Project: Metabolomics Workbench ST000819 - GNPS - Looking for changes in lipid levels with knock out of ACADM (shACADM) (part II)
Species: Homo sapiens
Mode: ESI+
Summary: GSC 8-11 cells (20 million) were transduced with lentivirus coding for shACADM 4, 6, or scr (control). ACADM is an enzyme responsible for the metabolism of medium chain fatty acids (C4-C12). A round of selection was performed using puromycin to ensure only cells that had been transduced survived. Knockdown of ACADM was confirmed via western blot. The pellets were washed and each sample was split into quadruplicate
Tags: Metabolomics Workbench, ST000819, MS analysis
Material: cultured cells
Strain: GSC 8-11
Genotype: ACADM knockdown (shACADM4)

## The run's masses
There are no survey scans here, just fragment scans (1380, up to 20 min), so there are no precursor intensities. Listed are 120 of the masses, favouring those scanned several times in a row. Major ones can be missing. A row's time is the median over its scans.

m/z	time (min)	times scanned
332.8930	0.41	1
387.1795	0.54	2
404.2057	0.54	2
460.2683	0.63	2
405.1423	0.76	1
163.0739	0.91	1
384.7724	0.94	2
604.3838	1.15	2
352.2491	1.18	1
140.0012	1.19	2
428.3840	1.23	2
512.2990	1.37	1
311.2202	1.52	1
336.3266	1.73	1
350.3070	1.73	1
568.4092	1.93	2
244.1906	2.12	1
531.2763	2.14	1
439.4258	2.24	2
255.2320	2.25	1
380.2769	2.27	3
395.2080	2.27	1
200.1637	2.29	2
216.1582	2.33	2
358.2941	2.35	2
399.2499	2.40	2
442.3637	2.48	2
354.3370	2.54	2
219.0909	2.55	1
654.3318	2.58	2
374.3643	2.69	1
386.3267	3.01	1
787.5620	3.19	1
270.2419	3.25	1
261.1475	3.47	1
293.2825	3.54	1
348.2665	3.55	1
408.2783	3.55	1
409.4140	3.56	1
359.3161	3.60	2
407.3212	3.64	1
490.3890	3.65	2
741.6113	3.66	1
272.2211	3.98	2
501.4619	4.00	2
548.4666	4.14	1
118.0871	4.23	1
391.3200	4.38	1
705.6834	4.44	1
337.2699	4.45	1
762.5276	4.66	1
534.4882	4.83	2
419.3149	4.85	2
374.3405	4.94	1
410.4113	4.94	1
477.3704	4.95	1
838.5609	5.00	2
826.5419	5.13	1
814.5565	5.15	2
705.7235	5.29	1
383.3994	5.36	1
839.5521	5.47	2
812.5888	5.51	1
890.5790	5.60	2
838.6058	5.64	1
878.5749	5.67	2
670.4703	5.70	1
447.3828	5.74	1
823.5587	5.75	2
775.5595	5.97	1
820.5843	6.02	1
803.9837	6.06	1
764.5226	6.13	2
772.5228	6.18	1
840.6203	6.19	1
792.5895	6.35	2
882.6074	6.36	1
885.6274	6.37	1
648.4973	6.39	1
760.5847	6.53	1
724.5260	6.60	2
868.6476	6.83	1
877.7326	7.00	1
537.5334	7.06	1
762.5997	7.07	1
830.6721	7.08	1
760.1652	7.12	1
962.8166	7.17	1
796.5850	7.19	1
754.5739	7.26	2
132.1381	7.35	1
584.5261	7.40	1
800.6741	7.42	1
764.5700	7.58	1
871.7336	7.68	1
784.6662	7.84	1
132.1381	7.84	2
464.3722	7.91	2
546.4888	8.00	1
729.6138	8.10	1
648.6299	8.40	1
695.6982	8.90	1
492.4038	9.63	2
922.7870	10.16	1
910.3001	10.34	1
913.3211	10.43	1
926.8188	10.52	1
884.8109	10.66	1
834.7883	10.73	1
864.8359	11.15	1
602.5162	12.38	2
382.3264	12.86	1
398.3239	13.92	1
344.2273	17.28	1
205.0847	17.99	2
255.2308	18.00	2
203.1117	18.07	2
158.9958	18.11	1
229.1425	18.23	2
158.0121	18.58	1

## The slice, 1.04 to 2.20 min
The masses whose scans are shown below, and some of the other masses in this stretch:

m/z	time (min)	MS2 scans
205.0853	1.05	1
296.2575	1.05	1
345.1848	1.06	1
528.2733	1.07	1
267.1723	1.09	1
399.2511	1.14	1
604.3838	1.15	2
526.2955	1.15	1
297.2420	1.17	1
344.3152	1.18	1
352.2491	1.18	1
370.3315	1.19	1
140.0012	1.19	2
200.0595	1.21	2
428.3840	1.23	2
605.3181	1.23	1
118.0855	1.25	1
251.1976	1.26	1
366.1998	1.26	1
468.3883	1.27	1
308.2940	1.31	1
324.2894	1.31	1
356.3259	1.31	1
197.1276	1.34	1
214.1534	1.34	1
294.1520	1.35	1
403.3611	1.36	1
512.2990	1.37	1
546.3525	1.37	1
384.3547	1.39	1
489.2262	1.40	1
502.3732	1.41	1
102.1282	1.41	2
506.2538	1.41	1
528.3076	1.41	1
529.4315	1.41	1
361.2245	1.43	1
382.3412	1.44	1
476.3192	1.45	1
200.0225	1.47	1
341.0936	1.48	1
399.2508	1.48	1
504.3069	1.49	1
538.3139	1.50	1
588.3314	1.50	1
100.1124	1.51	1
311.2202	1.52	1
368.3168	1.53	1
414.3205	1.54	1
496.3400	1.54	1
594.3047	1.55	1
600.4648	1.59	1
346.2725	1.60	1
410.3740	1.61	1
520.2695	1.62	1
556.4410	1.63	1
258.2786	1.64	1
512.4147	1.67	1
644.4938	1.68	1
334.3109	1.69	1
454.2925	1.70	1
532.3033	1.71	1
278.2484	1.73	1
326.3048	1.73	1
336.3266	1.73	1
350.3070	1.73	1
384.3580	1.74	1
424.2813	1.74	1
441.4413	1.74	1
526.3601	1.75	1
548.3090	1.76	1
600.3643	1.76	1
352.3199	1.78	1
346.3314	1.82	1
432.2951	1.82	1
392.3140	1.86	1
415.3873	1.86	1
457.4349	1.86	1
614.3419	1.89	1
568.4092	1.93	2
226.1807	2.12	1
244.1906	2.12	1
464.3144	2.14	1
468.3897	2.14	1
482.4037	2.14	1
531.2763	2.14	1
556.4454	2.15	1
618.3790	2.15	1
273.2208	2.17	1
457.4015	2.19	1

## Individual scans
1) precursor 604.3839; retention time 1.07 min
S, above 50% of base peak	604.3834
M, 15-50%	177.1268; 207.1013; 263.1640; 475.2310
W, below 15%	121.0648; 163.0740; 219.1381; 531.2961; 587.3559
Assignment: [M+NH4]+ of C34H50O8, probably Cc1cc(CCC(=O)OCCOCCOCCOC(=O)CCc2cc(C)c(O)c(C(C)(C)C)c2)cc(C(C)(C)C)c1O. Likely class: Benzene and substituted derivatives.
Structure candidates for C34H50O8 [M+NH4]+, most likely first: 0.81 Cc1cc(CCC(=O)OCCOCCOCCOC(=O)CCc2cc(C)c(O)c(C(C)(C)C)c2)cc(C(C)(C)C)c1O; 0.05 Cc1cc(O)c(C(C)(C)C)cc1CCC(=O)OCCOCCOCCOC(=O)CCc1cc(C(C)(C)C)c(O)cc1C; 0.14 none of these

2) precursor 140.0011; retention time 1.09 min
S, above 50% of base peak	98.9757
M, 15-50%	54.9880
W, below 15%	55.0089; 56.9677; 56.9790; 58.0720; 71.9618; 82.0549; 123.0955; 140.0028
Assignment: Likely inorganic or metal-containing ion.

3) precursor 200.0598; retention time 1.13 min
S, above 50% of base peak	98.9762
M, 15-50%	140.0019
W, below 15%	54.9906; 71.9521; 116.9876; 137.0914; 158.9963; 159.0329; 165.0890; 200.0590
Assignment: Probably not a sample metabolite as such: calcium adduct ion, CaC7H14NO3+.

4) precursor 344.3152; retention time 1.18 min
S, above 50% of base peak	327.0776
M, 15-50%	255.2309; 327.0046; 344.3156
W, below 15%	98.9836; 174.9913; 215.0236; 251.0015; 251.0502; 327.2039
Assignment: Tentative composition C20H42NO3+. Some main peaks are unassigned, so the spectrum may be mixed.

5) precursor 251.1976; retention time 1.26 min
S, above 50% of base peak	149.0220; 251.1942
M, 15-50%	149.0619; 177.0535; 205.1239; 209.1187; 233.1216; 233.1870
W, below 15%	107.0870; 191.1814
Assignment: Precursor loses H2O to 233.1870.

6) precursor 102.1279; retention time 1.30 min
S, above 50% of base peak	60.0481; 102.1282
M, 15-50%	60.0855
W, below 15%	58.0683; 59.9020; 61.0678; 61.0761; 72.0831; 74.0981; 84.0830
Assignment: Tentative composition C6H16N+.

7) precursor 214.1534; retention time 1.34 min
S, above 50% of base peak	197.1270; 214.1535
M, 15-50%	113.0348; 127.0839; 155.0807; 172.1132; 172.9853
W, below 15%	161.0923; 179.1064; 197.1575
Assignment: Precursor loses NH3 to 197.1270, C3H9N to 155.0807. Tentative composition C10H20N3O2+. The call may need more than this one scan.

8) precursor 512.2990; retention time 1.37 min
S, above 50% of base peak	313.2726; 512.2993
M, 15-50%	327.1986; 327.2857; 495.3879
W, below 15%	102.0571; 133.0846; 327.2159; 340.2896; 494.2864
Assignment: Precursor loses H2O to 494.2864. Ion C23H47NO9P+, likely [M+H]+ of C23H46NO9P; structure open. Likely class: Glycerophospholipids.

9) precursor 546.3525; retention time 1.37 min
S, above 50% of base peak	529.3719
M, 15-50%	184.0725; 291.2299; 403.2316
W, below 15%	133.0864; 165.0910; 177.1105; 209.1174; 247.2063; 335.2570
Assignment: Ion C28H53NO7P+, likely [M+H]+ of C28H52NO7P; structure open.

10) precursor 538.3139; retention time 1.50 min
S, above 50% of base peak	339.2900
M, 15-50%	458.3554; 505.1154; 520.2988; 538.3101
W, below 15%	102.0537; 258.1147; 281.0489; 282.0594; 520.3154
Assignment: Tentative composition C25H49NO9P+. Likely class: Glycerophospholipids.

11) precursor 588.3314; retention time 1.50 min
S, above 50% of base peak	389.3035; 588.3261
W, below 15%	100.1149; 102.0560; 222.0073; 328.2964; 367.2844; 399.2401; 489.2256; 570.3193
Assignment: Candidate ion formulas, none certain: C29H51NO9P+, score 0.61. The first would be C29H50NO9P as [M+H]+.

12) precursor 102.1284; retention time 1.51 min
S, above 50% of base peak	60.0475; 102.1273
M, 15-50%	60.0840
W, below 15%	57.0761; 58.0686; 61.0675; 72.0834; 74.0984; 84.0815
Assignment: Tentative composition C6H16N+.

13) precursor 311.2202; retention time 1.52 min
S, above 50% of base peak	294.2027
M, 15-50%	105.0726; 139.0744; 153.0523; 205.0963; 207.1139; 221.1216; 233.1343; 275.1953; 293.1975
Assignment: Unassigned.

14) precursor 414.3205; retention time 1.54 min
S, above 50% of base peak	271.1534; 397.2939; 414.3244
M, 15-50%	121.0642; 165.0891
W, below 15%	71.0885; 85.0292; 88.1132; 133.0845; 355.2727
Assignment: Precursor loses NH3 to 397.2939. Ion C23H44NO5+, likely [M+NH4]+ of C23H40O5; structure open. This scan alone may not settle the call.
Structure candidates for C23H40O5 [M+NH4]+, most likely first: 0.35 CCCCCCC(C)(C)c1ccc(OCCOCCOCCOCCO)cc1; 0.11 nonoxynol 4, CCCCCCCCCc1ccc(OCCOCCOCCOCCO)cc1; 0.03 CCCCCC(C)(CC)c1ccc(OCCOCCOCCOCCO)cc1; 0.51 none of these

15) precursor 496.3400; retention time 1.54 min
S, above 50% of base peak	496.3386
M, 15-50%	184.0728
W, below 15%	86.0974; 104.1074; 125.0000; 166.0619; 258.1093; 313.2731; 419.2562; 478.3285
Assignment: lysophosphatidylcholine; LPC 16:0; C24H50NO7P; [M+H]+.

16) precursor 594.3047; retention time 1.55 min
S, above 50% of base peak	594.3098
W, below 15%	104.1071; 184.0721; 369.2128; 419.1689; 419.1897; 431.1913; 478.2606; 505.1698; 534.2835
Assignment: Precursor loses C2H4O2 to 534.2835. Low-mass fragments fit 104.1071 C5H14NO+. Commonly read as 104.1071 (choline), though other structures fit. Candidate ion formulas, none certain: C29H49NNaO8S+, score 0.15.

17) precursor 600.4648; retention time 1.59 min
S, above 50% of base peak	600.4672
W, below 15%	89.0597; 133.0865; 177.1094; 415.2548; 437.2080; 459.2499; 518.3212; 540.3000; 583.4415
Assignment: [M+NH4]+ of C30H62O10; a weak lead is Polidocanol, CCCCCCCCCCCCOCCOCCOCCOCCOCCOCCOCCOCCOCCO or something close to it. Likely class: Organooxygen compounds.

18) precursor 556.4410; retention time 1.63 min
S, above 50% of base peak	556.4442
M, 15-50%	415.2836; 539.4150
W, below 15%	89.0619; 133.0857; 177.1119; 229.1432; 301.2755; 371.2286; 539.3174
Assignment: Precursor loses NH3 to 539.4150. The ion is C28H62NO9+. Likely class: Organooxygen compounds.

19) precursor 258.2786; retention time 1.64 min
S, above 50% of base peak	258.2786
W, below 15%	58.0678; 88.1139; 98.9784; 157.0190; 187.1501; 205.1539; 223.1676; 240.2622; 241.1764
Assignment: Not annotated.

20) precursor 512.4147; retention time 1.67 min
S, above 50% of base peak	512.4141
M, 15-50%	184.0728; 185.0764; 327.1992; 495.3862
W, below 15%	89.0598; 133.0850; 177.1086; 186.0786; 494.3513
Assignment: Precursor loses NH3 to 495.3862. Low-mass fragments fit 89.0598 C4H9O2+.

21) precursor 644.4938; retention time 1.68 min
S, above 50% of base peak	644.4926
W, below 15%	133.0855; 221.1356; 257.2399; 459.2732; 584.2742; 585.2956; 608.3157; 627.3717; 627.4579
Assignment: Tentative composition C32H70NO11+. The call may need more than this one scan.

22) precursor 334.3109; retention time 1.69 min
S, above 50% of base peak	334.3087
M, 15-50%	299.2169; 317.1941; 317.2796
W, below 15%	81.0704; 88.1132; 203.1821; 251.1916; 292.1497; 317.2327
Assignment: Tentative composition C22H40NO+.

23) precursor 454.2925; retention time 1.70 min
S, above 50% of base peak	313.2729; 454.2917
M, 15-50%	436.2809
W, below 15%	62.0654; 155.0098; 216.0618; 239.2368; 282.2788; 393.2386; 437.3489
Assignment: LPE 16:0, C21H44NO7P, [M+H]+; lysophosphatidylethanolamine by its class-specific fragments.

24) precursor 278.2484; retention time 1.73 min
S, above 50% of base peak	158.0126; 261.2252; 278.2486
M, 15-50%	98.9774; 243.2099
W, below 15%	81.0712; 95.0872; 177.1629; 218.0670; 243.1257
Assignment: No confident match or formula.

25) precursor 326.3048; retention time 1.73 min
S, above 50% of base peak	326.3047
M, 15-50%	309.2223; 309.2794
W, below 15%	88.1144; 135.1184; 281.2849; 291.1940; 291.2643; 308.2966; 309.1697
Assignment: Precursor loses NH3 to 309.2794. The ion is C20H40NO2+.

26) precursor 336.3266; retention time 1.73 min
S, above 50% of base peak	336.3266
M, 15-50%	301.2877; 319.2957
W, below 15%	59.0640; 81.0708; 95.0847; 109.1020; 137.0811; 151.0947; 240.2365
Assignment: The ion is C22H42NO+. This scan alone may not settle the call.

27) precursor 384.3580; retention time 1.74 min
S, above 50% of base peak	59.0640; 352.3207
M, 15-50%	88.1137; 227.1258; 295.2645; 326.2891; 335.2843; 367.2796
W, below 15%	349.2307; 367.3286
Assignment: Not annotated.

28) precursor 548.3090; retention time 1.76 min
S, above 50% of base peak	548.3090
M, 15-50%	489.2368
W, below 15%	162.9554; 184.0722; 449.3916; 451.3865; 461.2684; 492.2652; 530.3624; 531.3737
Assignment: Precursor loses C3H9N to 489.2368. Candidate ion formulas, none certain: C25H52KNO7P+, score 0.16.

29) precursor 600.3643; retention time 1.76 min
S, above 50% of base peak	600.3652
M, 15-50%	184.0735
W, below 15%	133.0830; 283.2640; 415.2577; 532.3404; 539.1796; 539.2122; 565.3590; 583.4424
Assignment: Tentative composition C31H55NO8P+.

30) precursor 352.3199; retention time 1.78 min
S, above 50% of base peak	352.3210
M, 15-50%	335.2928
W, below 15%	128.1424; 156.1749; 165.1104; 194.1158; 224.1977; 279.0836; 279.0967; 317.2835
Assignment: Precursor loses NH3 to 335.2928, H2O + NH3 to 317.2835. Tentative composition C22H42NO2+. This scan alone may not settle the call.

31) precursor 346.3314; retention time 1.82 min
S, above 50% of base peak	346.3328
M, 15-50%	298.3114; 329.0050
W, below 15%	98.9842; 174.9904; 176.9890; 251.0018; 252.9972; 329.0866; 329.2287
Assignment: Tentative composition C20H44NO3+.

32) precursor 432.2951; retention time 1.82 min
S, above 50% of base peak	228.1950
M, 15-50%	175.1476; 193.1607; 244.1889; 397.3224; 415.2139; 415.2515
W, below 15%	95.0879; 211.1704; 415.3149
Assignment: Unknown.

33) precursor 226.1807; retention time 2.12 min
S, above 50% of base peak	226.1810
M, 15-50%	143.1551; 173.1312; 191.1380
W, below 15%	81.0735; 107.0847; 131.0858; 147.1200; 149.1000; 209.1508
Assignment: The ion is C13H24NO2+. This scan alone may not settle the call.

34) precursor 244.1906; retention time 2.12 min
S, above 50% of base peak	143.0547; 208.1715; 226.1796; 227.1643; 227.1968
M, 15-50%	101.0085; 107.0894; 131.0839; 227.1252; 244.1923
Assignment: Precursor loses NH3 to 227.1643, H2O to 226.1796. The ion is C13H26NO3+. Some main peaks are unassigned, so the spectrum may be mixed.

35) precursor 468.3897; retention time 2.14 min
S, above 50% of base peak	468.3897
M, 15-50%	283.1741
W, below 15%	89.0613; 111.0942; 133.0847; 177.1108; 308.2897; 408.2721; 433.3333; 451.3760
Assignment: Tentative composition C24H54NO7+. The call may need more than this one scan.

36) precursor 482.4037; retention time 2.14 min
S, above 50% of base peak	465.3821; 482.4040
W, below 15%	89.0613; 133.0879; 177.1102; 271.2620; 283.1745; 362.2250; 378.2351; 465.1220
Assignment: Tentative composition C25H56NO7+. This scan alone may not settle the call.

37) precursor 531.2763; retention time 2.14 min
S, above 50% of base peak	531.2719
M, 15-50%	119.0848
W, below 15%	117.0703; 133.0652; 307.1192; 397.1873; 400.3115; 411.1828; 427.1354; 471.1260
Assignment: Low-mass fragments fit 119.0848 C9H11+, 117.0703 C9H9+.

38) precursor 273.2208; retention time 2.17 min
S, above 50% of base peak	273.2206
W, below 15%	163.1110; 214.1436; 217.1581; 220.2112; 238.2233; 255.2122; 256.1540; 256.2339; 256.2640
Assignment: Precursor loses C4H8 to 217.1581. Tentative composition C19H29O+.

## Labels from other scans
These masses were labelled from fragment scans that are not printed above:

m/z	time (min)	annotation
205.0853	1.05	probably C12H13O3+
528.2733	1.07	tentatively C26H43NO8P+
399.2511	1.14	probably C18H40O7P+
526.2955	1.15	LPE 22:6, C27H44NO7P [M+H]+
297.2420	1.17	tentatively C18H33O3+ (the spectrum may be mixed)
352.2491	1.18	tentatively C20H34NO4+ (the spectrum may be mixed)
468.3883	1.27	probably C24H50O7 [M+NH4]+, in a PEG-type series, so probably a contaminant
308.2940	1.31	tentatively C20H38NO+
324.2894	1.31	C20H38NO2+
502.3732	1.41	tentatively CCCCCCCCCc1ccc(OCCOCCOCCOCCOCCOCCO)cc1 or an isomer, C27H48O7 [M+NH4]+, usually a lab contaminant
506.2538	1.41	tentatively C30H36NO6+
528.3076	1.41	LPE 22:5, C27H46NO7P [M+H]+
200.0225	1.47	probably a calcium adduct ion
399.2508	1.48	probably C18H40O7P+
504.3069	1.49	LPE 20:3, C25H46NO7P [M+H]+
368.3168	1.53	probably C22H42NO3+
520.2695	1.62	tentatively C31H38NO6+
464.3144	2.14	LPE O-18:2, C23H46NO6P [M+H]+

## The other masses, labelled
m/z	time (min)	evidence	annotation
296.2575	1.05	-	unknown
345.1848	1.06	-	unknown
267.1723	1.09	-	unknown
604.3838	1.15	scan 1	likely Cc1cc(CCC(=O)OCCOCCOCCOC(=O)CCc2cc(C)c(O)c(C(C)(C)C)c2)cc(C(C)(C)C)c1O, C34H50O8 [M+NH4]+, usually a lab contaminant
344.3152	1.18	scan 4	tentatively C20H42NO3+ (the spectrum may be mixed)
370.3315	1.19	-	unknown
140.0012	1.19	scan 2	probably an inorganic or metal-containing ion
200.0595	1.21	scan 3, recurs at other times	probably a calcium adduct ion (perhaps background, or a peak's tail)
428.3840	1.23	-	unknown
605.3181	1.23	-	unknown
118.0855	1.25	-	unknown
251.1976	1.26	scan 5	unknown
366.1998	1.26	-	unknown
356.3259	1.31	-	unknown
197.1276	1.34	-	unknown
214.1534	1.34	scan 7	tentatively C10H20N3O2+
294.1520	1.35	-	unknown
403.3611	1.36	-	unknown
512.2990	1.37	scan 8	probably C23H46NO9P [M+H]+
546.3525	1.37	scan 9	probably C28H52NO7P [M+H]+
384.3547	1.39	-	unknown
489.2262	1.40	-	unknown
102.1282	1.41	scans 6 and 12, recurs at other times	tentatively C6H16N+ (perhaps background, or a peak's tail)
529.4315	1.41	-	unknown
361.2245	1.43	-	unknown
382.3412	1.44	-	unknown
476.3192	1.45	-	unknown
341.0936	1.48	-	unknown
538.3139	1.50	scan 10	tentatively C25H49NO9P+
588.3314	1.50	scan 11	unknown
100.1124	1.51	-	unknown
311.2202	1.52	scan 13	unknown
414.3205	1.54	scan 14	probably C23H40O5 [M+NH4]+
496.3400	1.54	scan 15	LPC 16:0, C24H50NO7P [M+H]+
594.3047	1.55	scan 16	unknown
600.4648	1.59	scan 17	tentatively Polidocanol or an isomer, C30H62O10 [M+NH4]+, usually a lab contaminant
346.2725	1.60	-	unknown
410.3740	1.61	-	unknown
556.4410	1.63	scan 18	C28H62NO9+, in a PEG-type series, so probably a contaminant
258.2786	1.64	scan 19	unknown
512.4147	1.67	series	likely an ethoxylated polymer, in a series with steps of C2H4O
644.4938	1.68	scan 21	tentatively C32H70NO11+, in a PEG-type series, so probably a contaminant
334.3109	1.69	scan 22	tentatively C22H40NO+
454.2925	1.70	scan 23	LPE 16:0, C21H44NO7P [M+H]+
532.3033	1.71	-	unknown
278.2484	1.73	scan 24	unknown
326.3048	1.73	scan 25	probably C20H40NO2+
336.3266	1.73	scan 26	probably C22H42NO+
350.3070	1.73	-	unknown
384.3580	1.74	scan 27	unknown
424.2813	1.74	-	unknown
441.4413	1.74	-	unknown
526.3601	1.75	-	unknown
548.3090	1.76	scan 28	unknown
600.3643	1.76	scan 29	tentatively C31H55NO8P+
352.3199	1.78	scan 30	tentatively C22H42NO2+
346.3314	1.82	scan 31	tentatively C20H44NO3+
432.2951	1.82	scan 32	unknown
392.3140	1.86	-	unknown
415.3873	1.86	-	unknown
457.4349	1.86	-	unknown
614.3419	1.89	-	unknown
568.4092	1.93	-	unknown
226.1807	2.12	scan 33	probably C13H24NO2+
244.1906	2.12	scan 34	probably C13H26NO3+ (the spectrum may be mixed)
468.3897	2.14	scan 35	tentatively C24H54NO7+, in a PEG-type series, so probably a contaminant
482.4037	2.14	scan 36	tentatively C25H56NO7+
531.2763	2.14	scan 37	unknown
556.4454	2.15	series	likely an ethoxylated polymer, in a series with steps of C2H4O
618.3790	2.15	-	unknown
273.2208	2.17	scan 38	tentatively C19H29O+
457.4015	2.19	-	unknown